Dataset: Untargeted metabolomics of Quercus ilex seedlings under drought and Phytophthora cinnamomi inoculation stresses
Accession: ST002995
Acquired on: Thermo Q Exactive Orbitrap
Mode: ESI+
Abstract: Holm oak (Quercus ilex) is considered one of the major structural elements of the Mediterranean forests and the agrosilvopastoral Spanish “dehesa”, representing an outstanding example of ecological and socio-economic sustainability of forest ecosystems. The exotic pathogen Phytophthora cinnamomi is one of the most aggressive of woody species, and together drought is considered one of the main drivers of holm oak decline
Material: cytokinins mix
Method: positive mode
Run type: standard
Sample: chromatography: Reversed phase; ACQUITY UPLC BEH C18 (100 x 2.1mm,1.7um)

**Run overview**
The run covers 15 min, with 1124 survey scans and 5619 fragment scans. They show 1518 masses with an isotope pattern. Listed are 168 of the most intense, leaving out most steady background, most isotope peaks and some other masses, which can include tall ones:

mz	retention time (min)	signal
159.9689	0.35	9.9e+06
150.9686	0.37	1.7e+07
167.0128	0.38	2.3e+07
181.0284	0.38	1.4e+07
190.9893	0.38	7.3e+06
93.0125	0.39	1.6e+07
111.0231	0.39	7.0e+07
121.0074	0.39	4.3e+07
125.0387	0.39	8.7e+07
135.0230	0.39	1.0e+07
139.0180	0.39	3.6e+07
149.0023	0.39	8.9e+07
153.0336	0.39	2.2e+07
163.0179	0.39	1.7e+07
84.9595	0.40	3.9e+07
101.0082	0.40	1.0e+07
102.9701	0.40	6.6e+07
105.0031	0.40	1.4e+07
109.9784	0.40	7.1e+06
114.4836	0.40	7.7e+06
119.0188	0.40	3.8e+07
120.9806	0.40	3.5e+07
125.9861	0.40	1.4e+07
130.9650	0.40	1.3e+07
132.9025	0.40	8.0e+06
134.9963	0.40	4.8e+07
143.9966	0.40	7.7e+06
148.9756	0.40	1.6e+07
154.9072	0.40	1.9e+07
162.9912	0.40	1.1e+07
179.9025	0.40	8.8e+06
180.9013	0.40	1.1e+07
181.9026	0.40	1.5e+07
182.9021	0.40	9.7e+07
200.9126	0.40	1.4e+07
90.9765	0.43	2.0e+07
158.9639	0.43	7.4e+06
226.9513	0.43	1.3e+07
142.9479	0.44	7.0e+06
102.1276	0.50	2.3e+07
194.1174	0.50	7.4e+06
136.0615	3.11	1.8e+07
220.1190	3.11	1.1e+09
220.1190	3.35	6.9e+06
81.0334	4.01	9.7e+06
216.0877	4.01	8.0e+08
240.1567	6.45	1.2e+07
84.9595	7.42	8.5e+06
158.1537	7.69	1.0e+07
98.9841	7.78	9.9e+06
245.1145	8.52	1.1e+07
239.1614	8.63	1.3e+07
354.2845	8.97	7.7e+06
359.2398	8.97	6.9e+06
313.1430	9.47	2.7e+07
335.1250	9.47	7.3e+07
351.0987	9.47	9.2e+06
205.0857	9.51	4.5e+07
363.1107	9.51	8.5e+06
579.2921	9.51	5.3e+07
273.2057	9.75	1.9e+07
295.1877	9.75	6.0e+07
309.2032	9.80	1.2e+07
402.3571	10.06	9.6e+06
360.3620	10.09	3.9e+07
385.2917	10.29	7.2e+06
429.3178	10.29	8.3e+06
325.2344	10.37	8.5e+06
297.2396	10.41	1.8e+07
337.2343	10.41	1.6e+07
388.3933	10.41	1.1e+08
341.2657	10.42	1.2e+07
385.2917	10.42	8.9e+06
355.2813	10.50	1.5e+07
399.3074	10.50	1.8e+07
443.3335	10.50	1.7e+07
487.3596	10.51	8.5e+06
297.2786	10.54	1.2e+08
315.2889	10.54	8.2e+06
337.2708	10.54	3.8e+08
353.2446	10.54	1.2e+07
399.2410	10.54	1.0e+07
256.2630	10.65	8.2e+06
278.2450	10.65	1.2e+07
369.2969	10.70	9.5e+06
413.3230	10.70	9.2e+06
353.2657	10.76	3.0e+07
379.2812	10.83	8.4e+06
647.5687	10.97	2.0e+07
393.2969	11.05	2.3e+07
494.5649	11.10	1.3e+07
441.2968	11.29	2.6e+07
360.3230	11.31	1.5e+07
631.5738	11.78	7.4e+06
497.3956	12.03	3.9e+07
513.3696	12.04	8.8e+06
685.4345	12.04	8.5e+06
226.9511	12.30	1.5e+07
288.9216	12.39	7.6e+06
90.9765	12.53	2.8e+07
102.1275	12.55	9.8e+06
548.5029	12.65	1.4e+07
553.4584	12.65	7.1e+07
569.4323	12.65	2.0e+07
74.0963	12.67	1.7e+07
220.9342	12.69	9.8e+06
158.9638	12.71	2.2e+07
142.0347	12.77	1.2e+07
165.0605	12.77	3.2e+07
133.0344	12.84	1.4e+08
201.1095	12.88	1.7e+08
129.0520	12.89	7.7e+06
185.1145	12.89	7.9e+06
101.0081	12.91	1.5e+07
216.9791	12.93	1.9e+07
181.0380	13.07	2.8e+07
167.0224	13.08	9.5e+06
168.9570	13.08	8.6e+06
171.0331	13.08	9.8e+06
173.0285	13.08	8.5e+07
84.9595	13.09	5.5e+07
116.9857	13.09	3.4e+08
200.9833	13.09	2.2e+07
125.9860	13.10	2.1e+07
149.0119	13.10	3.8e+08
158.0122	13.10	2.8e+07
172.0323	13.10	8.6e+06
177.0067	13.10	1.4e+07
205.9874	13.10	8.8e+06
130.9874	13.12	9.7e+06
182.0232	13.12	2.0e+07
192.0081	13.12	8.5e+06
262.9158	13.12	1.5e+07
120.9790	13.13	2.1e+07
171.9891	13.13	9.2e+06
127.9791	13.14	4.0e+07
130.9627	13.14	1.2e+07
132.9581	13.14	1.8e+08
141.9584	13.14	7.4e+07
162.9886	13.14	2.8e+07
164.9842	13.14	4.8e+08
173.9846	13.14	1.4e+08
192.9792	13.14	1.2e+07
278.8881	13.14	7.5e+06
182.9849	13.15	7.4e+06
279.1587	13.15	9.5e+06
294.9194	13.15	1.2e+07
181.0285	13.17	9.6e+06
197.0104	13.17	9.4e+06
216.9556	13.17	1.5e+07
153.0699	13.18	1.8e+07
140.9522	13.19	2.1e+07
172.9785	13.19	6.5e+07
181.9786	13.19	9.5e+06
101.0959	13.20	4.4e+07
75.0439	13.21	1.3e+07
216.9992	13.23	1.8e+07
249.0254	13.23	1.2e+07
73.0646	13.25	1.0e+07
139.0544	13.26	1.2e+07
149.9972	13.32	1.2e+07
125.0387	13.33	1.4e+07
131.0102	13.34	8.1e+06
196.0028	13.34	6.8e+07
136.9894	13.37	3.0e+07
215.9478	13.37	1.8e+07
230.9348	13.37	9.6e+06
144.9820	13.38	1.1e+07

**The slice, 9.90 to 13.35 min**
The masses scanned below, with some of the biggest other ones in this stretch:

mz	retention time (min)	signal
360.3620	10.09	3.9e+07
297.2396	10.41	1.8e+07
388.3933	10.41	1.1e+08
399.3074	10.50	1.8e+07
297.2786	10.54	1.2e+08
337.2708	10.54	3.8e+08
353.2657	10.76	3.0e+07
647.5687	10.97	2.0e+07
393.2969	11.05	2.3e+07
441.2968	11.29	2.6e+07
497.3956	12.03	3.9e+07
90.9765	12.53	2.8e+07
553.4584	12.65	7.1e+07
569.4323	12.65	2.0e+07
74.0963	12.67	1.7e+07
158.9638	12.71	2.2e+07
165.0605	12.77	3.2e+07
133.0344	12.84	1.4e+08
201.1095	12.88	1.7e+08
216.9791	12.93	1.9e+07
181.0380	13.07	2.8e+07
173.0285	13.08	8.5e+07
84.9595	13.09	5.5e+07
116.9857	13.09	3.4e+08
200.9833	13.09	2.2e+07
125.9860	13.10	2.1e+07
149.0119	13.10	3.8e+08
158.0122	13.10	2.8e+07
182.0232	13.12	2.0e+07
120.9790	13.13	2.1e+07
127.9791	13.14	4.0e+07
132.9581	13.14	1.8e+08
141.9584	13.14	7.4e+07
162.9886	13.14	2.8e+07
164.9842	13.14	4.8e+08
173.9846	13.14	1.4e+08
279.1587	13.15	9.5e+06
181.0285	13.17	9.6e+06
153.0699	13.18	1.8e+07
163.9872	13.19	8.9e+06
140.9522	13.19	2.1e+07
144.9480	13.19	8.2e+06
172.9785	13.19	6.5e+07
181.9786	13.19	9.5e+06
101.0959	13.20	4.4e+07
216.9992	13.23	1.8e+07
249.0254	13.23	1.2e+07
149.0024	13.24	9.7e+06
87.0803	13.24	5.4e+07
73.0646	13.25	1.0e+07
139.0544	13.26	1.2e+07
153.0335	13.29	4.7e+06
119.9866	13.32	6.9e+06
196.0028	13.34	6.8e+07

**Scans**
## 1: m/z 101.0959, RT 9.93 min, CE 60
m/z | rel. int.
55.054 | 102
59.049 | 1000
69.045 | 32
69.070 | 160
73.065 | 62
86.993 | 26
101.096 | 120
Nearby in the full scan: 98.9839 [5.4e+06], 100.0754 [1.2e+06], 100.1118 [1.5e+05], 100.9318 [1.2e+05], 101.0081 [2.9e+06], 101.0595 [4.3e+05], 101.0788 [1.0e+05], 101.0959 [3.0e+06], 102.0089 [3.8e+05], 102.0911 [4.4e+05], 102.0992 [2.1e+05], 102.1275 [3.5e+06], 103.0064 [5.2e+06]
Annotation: Ion C6H13O+, likely [M+H]+ of C6H12O; structure open. (p = 0.86) Likely class: Organooxygen compounds. The spectrum may be mixed.
Peak assignments: m/z 101.096 C6H13O+ precursor; m/z 73.065 C4H9O+ (loss of C2H4); m/z 69.070 C5H9+ (loss of CH4O); m/z 59.049 C3H7O+ (loss of C3H6); m/z 55.054 C4H7+ (loss of C2H6O)

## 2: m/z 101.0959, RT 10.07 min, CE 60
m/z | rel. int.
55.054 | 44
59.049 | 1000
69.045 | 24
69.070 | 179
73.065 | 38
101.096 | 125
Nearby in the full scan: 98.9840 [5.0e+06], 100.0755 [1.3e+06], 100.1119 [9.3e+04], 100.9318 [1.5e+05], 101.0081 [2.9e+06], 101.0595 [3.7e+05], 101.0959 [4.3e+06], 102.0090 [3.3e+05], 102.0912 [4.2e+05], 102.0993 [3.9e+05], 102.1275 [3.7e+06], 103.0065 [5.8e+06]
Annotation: The ion is C6H13O+. (p = 0.99). Likely class: Organooxygen compounds.
Peak assignments: m/z 101.096 C6H13O+ precursor; m/z 69.070 C5H9+ (loss of CH4O); m/z 59.049 C3H7O+ (loss of C3H6); m/z 55.054 C4H7+ (loss of C2H6O)

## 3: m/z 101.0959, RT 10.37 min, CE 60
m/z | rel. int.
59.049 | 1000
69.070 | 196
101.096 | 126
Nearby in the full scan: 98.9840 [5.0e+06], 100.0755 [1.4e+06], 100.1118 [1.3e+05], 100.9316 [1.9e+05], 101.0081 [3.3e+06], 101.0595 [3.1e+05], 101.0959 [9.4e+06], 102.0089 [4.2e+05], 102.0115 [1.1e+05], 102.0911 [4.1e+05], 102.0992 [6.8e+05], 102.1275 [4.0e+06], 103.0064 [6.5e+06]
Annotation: The ion is C6H13O+. (p = 0.99). Likely class: Organooxygen compounds.
Peak assignments: m/z 101.096 C6H13O+ precursor; m/z 69.070 C5H9+ (loss of CH4O); m/z 59.049 C3H7O+ (loss of C3H6)

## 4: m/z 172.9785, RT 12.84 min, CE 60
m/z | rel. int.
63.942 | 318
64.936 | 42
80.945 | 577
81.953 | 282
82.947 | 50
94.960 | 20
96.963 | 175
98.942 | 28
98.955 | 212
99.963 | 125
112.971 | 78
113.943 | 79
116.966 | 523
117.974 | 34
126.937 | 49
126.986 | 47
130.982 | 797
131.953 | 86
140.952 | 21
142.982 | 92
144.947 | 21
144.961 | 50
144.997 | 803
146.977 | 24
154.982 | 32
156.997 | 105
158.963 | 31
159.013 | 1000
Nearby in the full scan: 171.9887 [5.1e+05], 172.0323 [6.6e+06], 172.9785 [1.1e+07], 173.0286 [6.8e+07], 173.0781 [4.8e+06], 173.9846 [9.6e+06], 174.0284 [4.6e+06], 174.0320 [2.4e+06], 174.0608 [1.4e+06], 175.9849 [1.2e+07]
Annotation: Reads as inorganic or metal-containing ion. (p = 0.80) The spectrum may be mixed.

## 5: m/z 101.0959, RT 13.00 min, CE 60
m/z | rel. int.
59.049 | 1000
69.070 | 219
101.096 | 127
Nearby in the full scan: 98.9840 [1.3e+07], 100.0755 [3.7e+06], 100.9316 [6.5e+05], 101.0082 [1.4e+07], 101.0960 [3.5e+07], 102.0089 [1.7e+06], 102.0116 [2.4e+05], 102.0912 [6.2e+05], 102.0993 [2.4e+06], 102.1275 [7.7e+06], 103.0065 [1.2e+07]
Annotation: The ion is C6H13O+. (p = 0.99). Likely class: Organooxygen compounds.
Peak assignments: m/z 101.096 C6H13O+ precursor; m/z 69.070 C5H9+ (loss of CH4O); m/z 59.049 C3H7O+ (loss of C3H6)

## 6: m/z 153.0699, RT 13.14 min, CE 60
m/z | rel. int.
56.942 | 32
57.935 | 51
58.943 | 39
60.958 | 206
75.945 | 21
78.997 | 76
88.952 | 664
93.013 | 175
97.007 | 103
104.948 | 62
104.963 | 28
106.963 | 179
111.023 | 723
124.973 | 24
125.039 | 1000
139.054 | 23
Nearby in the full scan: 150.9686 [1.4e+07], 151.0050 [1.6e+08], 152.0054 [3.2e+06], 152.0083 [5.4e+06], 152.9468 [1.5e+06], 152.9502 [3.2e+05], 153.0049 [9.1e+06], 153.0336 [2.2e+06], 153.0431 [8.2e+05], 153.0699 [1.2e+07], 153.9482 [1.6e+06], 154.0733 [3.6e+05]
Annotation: Reads as metal adduct ion. (p = 0.58) The spectrum may be mixed.

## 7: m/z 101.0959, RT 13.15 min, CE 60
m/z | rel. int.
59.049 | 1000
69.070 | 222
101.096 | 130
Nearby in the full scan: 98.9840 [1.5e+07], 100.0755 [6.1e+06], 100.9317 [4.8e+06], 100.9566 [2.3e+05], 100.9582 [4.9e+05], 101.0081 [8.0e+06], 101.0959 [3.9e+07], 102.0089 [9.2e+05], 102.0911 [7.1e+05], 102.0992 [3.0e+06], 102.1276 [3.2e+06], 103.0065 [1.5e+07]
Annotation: The ion is C6H13O+. (p = 0.99).
Peak assignments: m/z 101.096 C6H13O+ precursor; m/z 69.070 C5H9+ (loss of CH4O); m/z 59.049 C3H7O+ (loss of C3H6)

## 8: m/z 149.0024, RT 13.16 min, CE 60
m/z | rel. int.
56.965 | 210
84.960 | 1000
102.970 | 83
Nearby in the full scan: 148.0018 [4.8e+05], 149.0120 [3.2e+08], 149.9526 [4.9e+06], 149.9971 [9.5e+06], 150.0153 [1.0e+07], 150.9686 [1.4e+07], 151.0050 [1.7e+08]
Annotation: Reads as inorganic or metal-containing ion. (p = 0.80) The spectrum may be mixed.

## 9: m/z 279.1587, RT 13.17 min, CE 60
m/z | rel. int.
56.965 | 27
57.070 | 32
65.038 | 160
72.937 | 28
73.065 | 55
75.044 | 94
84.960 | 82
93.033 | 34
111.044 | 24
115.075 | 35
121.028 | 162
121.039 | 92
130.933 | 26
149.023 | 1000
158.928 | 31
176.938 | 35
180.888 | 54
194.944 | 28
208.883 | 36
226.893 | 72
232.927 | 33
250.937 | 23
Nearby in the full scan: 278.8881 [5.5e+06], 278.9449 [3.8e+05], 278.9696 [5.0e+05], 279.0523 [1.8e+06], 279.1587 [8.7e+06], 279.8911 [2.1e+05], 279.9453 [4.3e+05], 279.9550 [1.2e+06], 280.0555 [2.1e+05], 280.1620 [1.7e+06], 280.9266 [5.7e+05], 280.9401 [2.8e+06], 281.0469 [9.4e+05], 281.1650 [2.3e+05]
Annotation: Tentatively Dibutyl phthalate, CCCCOC(=O)c1ccccc1C(=O)OCCCC or a related isomer (C16H22O4, [M+H]+). (p = 0.56). Likely class: Benzene and substituted derivatives.
Possible structures for C16H22O4 [M+H]+ (probability): Dibutyl phthalate, CCCCOC(=O)c1ccccc1C(=O)OCCCC (36%); Octyl hydrogen phthalate, CCCCCCCCOC(=O)c1ccccc1C(=O)O (24%); Butyl isobutyl phthalate, CCCCOC(=O)c1ccccc1C(=O)OCC(C)C (5%); Diisobutyl phthalate, CC(C)COC(=O)c1ccccc1C(=O)OCC(C)C (4%); 2-(2-methylheptoxycarbonyl)benzoic acid, CCCCCC(C)COC(=O)c1ccccc1C(=O)O (4%); something else (27%)
Peak assignments: m/z 149.023 C8H5O3+ (loss of C8H18O); m/z 121.028 C7H5O2+ (loss of C9H18O2); m/z 75.044 C3H7O2+; m/z 73.065 C4H9O+; m/z 65.038 C5H5+

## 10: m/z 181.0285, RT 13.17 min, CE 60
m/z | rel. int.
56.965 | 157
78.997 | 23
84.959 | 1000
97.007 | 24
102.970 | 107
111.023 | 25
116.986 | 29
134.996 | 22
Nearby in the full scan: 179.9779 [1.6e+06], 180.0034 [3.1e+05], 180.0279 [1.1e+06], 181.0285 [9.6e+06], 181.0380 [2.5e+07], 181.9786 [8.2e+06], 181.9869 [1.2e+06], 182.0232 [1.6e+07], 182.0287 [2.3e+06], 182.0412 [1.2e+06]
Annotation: Reads as inorganic or metal-containing ion. (p = 0.80) The spectrum may be mixed.

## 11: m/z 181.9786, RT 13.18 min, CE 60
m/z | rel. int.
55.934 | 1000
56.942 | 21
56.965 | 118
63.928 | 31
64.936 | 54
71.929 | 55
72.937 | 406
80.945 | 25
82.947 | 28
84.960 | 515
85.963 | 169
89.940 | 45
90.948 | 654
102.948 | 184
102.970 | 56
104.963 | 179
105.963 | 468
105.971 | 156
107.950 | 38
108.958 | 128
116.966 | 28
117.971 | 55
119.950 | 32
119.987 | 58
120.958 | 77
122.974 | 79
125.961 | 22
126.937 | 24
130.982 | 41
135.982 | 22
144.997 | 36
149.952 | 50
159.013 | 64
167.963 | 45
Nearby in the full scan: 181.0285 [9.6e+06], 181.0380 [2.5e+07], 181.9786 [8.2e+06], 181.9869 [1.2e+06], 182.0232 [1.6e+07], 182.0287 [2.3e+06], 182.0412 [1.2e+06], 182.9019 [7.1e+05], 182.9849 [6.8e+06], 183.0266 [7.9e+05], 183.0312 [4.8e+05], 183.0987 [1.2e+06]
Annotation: Reads as inorganic or metal-containing ion. (p = 0.80) The spectrum may be mixed.

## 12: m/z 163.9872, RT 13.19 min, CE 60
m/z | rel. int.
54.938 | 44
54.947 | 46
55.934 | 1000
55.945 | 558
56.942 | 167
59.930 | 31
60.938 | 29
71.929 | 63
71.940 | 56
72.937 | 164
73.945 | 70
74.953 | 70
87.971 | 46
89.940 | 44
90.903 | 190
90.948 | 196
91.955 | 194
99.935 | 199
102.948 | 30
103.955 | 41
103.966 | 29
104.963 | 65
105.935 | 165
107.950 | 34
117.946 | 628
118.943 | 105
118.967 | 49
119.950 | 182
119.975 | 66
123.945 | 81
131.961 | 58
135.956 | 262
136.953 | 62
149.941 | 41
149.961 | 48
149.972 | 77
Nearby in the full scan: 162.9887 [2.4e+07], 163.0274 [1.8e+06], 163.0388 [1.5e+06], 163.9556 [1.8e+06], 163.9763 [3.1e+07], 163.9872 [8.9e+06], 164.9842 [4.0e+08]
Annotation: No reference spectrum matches. No formula scored well. Neutral losses: C2H6O to 117.946. The spectrum may be mixed.

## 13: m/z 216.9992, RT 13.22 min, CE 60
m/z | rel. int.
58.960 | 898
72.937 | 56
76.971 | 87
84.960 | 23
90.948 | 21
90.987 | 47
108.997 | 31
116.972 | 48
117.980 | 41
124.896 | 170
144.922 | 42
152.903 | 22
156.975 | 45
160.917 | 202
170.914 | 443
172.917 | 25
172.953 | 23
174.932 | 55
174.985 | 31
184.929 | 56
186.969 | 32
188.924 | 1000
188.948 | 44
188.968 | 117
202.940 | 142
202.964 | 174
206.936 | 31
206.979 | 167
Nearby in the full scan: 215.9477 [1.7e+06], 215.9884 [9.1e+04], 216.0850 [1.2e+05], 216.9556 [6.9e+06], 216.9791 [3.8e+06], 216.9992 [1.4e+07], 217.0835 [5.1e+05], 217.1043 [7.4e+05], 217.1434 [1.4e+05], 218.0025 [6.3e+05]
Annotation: Reads as inorganic or metal-containing ion. (p = 0.80)

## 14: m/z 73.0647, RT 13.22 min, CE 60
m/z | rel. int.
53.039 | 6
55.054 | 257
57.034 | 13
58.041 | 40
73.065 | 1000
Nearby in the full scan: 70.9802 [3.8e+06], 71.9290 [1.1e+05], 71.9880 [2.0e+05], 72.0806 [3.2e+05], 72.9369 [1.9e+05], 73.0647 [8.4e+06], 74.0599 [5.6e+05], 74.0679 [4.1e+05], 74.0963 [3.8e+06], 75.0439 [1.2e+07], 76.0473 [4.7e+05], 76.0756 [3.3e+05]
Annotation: Ion C4H9O+, likely [M+H]+ of C4H8O; structure open. (p = 0.95). Likely class: Organooxygen compounds.
Possible structures for C4H8O [M+H]+ (probability): Butanone, CCC(C)=O (29%); 2-methylpropanal, CC(C)C=O (11%); something else (60%)
Peak assignments: m/z 73.065 C4H9O+ precursor; m/z 57.034 C3H5O+ (loss of CH4); m/z 55.054 C4H7+ (loss of H2O)

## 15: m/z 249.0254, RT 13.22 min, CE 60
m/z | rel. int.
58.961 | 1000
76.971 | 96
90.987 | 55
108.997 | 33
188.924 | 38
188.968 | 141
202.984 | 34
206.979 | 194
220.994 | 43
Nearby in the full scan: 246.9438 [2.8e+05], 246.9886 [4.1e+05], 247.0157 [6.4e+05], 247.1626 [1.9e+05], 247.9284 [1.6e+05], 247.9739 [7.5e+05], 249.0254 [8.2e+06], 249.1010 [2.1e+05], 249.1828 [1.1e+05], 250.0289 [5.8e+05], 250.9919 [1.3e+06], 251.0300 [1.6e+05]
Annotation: Reads as inorganic or metal-containing ion. (p = 0.80)

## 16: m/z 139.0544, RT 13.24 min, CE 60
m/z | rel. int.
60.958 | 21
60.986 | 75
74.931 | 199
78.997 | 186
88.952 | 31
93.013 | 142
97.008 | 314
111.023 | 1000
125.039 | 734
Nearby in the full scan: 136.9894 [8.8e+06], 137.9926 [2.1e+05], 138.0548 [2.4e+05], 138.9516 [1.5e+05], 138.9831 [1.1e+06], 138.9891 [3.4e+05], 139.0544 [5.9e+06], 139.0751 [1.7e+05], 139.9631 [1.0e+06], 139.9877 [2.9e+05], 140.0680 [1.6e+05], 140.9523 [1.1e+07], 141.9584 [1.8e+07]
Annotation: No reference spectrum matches. No formula scored well. Neutral losses: C2H4 to 111.023, C3H6 to 97.008, C2H6O to 93.013.

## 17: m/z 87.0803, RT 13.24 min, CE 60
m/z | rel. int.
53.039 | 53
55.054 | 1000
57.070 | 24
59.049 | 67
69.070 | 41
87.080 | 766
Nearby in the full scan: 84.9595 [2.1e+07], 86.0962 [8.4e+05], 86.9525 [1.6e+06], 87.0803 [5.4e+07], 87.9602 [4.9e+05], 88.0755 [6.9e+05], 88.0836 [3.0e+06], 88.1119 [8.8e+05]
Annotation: Ion C5H11O+, likely [M+H]+ of C5H10O; structure open. (p = 1.00). Likely class: Organooxygen compounds.
Possible structures for C5H10O [M+H]+ (probability): Pentanal, CCCCC=O (6%); 2-Pentanone, CCCC(C)=O (5%); Isovaleraldehyde, CC(C)CC=O (5%); something else (84%)
Peak assignments: m/z 87.080 C5H11O+ precursor; m/z 69.070 C5H9+ (loss of H2O); m/z 59.049 C3H7O+ (loss of C2H4); m/z 55.054 C4H7+ (loss of CH4O); m/z 53.039 C4H5+

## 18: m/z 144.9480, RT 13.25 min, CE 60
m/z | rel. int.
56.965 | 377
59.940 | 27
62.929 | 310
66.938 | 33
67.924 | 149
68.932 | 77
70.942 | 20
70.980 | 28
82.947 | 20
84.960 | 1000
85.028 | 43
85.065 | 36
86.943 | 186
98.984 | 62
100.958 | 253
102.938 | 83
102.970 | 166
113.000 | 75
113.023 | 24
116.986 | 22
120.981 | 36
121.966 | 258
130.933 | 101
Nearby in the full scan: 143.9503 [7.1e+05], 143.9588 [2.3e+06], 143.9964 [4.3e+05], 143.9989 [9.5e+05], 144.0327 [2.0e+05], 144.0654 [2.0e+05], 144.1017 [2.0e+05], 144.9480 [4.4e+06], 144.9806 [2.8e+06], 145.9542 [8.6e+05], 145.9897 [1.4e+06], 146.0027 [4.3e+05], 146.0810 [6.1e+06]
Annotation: Reads as inorganic or metal-containing ion. (p = 0.80)

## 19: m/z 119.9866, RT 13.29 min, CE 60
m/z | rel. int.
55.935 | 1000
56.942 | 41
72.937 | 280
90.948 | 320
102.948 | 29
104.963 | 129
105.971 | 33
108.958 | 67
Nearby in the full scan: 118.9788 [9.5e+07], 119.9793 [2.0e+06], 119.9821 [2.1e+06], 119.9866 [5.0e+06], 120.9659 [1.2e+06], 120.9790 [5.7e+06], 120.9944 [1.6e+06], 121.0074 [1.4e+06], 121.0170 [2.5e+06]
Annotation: Reads as inorganic or metal-containing ion. (p = 0.80)

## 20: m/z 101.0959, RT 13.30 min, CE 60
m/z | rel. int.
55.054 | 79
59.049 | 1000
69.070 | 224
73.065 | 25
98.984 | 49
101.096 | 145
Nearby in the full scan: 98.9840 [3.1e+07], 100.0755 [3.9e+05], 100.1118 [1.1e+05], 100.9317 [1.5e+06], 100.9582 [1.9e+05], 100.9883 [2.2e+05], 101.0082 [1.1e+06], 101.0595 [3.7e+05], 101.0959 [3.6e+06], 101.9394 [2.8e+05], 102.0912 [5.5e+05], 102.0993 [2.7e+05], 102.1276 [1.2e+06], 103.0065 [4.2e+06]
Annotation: The ion is C6H13O+. (p = 1.00).
Possible structures for C6H12O [M+H]+ (probability): Methyl isobutyl ketone, CC(=O)CC(C)C (21%); 4-methylpentanal, CC(C)CCC=O (4%); something else (75%)
Peak assignments: m/z 101.096 C6H13O+ precursor; m/z 69.070 C5H9+ (loss of CH4O); m/z 59.049 C3H7O+ (loss of C3H6); m/z 55.054 C4H7+ (loss of C2H6O)

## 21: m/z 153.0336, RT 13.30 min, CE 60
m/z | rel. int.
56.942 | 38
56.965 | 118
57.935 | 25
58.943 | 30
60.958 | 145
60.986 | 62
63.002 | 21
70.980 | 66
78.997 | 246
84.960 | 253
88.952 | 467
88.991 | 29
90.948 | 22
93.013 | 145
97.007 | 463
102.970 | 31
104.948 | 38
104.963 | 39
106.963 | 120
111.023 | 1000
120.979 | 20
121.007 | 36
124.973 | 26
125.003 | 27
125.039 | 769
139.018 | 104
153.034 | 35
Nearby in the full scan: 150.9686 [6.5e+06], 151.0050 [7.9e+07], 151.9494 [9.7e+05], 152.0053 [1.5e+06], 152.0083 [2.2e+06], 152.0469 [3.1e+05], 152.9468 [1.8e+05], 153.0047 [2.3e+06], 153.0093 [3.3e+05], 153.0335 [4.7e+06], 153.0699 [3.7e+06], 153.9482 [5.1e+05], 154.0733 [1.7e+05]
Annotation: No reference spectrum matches. No formula scored well. Neutral losses: CO to 125.039, C2H2O to 111.023. The spectrum may be mixed.

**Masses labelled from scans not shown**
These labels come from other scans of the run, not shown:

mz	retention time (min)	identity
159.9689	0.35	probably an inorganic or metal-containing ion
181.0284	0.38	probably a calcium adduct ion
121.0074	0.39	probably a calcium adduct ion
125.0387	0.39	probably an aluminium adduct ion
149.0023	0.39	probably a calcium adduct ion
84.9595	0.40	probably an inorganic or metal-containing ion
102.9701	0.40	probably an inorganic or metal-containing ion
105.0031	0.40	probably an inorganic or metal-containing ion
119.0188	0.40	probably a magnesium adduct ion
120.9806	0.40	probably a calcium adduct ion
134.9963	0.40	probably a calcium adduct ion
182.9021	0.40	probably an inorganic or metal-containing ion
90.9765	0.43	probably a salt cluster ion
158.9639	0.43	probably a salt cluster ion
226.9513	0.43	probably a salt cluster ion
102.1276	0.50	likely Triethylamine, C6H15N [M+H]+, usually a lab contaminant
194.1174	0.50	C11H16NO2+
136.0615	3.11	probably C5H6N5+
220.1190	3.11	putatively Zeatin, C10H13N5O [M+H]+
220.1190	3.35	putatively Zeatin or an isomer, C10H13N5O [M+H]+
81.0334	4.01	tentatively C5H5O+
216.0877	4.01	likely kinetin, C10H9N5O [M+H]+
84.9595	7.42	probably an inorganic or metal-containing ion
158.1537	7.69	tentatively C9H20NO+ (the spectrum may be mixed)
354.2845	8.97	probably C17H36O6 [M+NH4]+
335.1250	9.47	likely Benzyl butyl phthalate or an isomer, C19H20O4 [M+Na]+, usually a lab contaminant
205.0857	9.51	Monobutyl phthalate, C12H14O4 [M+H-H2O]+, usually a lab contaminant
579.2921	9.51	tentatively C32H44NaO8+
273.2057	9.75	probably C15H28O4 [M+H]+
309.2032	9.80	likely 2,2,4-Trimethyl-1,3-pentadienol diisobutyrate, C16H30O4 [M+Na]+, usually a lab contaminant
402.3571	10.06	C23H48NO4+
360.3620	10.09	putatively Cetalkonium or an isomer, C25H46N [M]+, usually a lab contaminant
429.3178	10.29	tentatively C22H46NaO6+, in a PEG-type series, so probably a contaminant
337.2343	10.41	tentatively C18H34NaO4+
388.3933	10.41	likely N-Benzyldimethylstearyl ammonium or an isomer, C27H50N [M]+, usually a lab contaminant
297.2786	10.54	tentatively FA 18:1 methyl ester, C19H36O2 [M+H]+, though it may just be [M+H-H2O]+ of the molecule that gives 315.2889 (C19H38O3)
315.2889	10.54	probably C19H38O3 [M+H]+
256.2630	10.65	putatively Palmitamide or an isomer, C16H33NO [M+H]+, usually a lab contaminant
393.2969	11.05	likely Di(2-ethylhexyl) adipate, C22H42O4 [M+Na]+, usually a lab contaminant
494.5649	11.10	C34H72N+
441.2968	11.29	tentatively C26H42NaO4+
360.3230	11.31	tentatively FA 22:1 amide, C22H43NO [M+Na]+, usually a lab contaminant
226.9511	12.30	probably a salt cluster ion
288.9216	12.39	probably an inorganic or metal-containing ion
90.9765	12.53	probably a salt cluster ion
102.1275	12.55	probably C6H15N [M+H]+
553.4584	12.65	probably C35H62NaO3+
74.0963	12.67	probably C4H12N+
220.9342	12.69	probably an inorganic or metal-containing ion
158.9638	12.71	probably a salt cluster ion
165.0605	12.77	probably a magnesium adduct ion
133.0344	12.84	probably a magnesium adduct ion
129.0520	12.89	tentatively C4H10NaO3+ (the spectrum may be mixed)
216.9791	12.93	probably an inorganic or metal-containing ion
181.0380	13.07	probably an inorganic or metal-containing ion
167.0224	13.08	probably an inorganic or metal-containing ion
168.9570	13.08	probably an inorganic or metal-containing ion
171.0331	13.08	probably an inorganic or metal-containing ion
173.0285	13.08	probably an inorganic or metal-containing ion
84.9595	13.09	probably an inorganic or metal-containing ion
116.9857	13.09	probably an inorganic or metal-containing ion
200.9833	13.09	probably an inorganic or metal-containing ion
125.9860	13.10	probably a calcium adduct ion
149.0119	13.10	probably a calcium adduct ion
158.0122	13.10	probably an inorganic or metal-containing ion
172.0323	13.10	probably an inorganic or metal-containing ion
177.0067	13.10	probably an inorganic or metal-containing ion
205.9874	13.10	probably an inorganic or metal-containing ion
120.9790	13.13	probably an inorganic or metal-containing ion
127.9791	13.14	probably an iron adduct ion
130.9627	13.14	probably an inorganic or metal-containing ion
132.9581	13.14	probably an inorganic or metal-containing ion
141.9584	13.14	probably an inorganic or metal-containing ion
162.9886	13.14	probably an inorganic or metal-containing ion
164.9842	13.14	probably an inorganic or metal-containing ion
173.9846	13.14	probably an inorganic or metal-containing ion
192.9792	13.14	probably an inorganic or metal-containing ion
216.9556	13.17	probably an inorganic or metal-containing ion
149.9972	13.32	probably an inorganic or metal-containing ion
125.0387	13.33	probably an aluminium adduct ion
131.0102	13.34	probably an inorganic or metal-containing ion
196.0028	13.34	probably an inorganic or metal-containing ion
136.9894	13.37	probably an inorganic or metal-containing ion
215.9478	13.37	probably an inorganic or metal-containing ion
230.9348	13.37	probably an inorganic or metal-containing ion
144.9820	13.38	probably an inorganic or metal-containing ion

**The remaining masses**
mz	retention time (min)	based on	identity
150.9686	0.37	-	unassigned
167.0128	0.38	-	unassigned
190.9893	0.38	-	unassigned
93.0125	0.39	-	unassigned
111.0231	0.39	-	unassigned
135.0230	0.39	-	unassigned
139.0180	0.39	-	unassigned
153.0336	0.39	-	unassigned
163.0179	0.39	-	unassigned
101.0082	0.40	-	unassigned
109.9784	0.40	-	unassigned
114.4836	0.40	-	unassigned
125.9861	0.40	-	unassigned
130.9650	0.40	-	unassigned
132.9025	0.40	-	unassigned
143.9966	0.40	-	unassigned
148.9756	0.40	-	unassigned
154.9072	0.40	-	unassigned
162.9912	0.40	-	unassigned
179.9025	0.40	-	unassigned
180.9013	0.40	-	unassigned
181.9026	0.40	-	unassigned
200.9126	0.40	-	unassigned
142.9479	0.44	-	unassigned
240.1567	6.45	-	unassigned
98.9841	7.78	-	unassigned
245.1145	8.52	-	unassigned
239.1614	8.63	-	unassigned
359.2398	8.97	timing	probably [M+Na]+ of the molecule that gives 354.2845 (C17H36O6)
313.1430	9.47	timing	probably [M+H]+ of the molecule that gives 335.1250 (likely Benzyl butyl phthalate or an isomer), usually a lab contaminant
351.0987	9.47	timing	probably [M+K]+ of the molecule that gives 335.1250 (likely Benzyl butyl phthalate or an isomer), usually a lab contaminant
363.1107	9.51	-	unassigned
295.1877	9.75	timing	probably [M+Na]+ of the molecule that gives 273.2057 (C15H28O4)
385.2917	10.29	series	probably a PEG-type polymer or detergent, in a series with steps of C2H4O
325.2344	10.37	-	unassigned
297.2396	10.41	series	probably a PEG-type polymer or detergent, in a series with steps of C2H4O
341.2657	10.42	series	probably a PEG-type polymer or detergent, in a series with steps of C2H4O
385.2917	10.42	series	probably a PEG-type polymer or detergent, in a series with steps of C2H4O
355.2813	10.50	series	probably a PEG-type polymer or detergent, in a series with steps of C2H4O
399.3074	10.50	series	probably a PEG-type polymer or detergent, in a series with steps of C2H4O
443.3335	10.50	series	probably a PEG-type polymer or detergent, in a series with steps of C2H4O
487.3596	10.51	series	probably a PEG-type polymer or detergent, in a series with steps of C2H4O
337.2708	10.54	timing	probably [M+Na]+ of the molecule that gives 315.2889 (C19H38O3)
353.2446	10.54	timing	probably [M+K]+ of the molecule that gives 315.2889 (C19H38O3)
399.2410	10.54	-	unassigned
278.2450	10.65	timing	probably [M+Na]+ of the molecule that gives 256.2630 (putatively Palmitamide or an isomer), usually a lab contaminant
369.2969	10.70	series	probably a PEG-type polymer or detergent, in a series with steps of C2H4O
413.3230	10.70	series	probably a PEG-type polymer or detergent, in a series with steps of C2H4O
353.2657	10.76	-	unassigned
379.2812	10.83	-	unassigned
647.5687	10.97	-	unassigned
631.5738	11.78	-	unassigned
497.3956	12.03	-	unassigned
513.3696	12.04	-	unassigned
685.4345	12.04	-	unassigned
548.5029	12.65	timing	probably [M+NH4]+ of the molecule that gives 553.4584 (C35H62O3)
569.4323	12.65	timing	probably [M+K]+ of the molecule that gives 553.4584 (C35H62O3)
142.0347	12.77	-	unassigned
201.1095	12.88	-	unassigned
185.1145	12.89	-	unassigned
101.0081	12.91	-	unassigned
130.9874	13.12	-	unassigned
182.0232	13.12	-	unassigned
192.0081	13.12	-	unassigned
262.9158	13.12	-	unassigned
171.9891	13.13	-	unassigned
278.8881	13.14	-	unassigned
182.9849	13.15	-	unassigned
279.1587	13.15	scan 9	tentatively Dibutyl phthalate or an isomer, C16H22O4 [M+H]+, usually a lab contaminant
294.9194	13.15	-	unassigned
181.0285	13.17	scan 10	probably an inorganic or metal-containing ion
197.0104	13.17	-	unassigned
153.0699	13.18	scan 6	probably a metal adduct ion
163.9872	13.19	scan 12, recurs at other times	unassigned (perhaps background, or a peak's tail)
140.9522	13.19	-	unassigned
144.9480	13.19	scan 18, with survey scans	probably an isotope peak of 142.9478
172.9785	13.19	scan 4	probably an inorganic or metal-containing ion
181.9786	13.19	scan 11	probably an inorganic or metal-containing ion
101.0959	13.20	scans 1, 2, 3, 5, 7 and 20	probably C6H12O [M+H]+ (the spectrum may be mixed)
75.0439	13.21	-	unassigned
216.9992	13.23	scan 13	probably an inorganic or metal-containing ion
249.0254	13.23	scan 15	probably an inorganic or metal-containing ion
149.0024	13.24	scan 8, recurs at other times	probably an inorganic or metal-containing ion (perhaps background, or a peak's tail)
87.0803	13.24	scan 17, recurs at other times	probably C5H10O [M+H]+ (perhaps background, or a peak's tail)
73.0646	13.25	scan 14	probably C4H8O [M+H]+
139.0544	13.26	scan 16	unassigned
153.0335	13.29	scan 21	unassigned
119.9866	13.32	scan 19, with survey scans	probably an isotope peak of 116.9857

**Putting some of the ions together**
- At 8.97 min, 2 masses probably come from one molecule, C17H36O6: 354.2845 [M+NH4]+ and 359.2398 [M+Na]+.
- At 9.47 min, 3 masses probably come from one molecule, likely Benzyl butyl phthalate or an isomer (C19H20O4), usually a lab contaminant: 335.1250 [M+Na]+, 313.1430 [M+H]+ and 351.0987 [M+K]+.
- At 9.75 min, 2 masses probably come from one molecule, C15H28O4: 273.2057 [M+H]+ and 295.1877 [M+Na]+.
- At 10.54 min, 3 masses probably come from one molecule, C19H38O3: 315.2889 [M+H]+, 337.2708 [M+Na]+ and 353.2446 [M+K]+.
- At 10.65 min, 2 masses probably come from one molecule, putatively Palmitamide or an isomer (C16H33NO), usually a lab contaminant: 256.2630 [M+H]+ and 278.2450 [M+Na]+.
- At 12.65 min, 3 masses probably come from one molecule, C35H62O3: 553.4584 [M+Na]+, 548.5029 [M+NH4]+ and 569.4323 [M+K]+.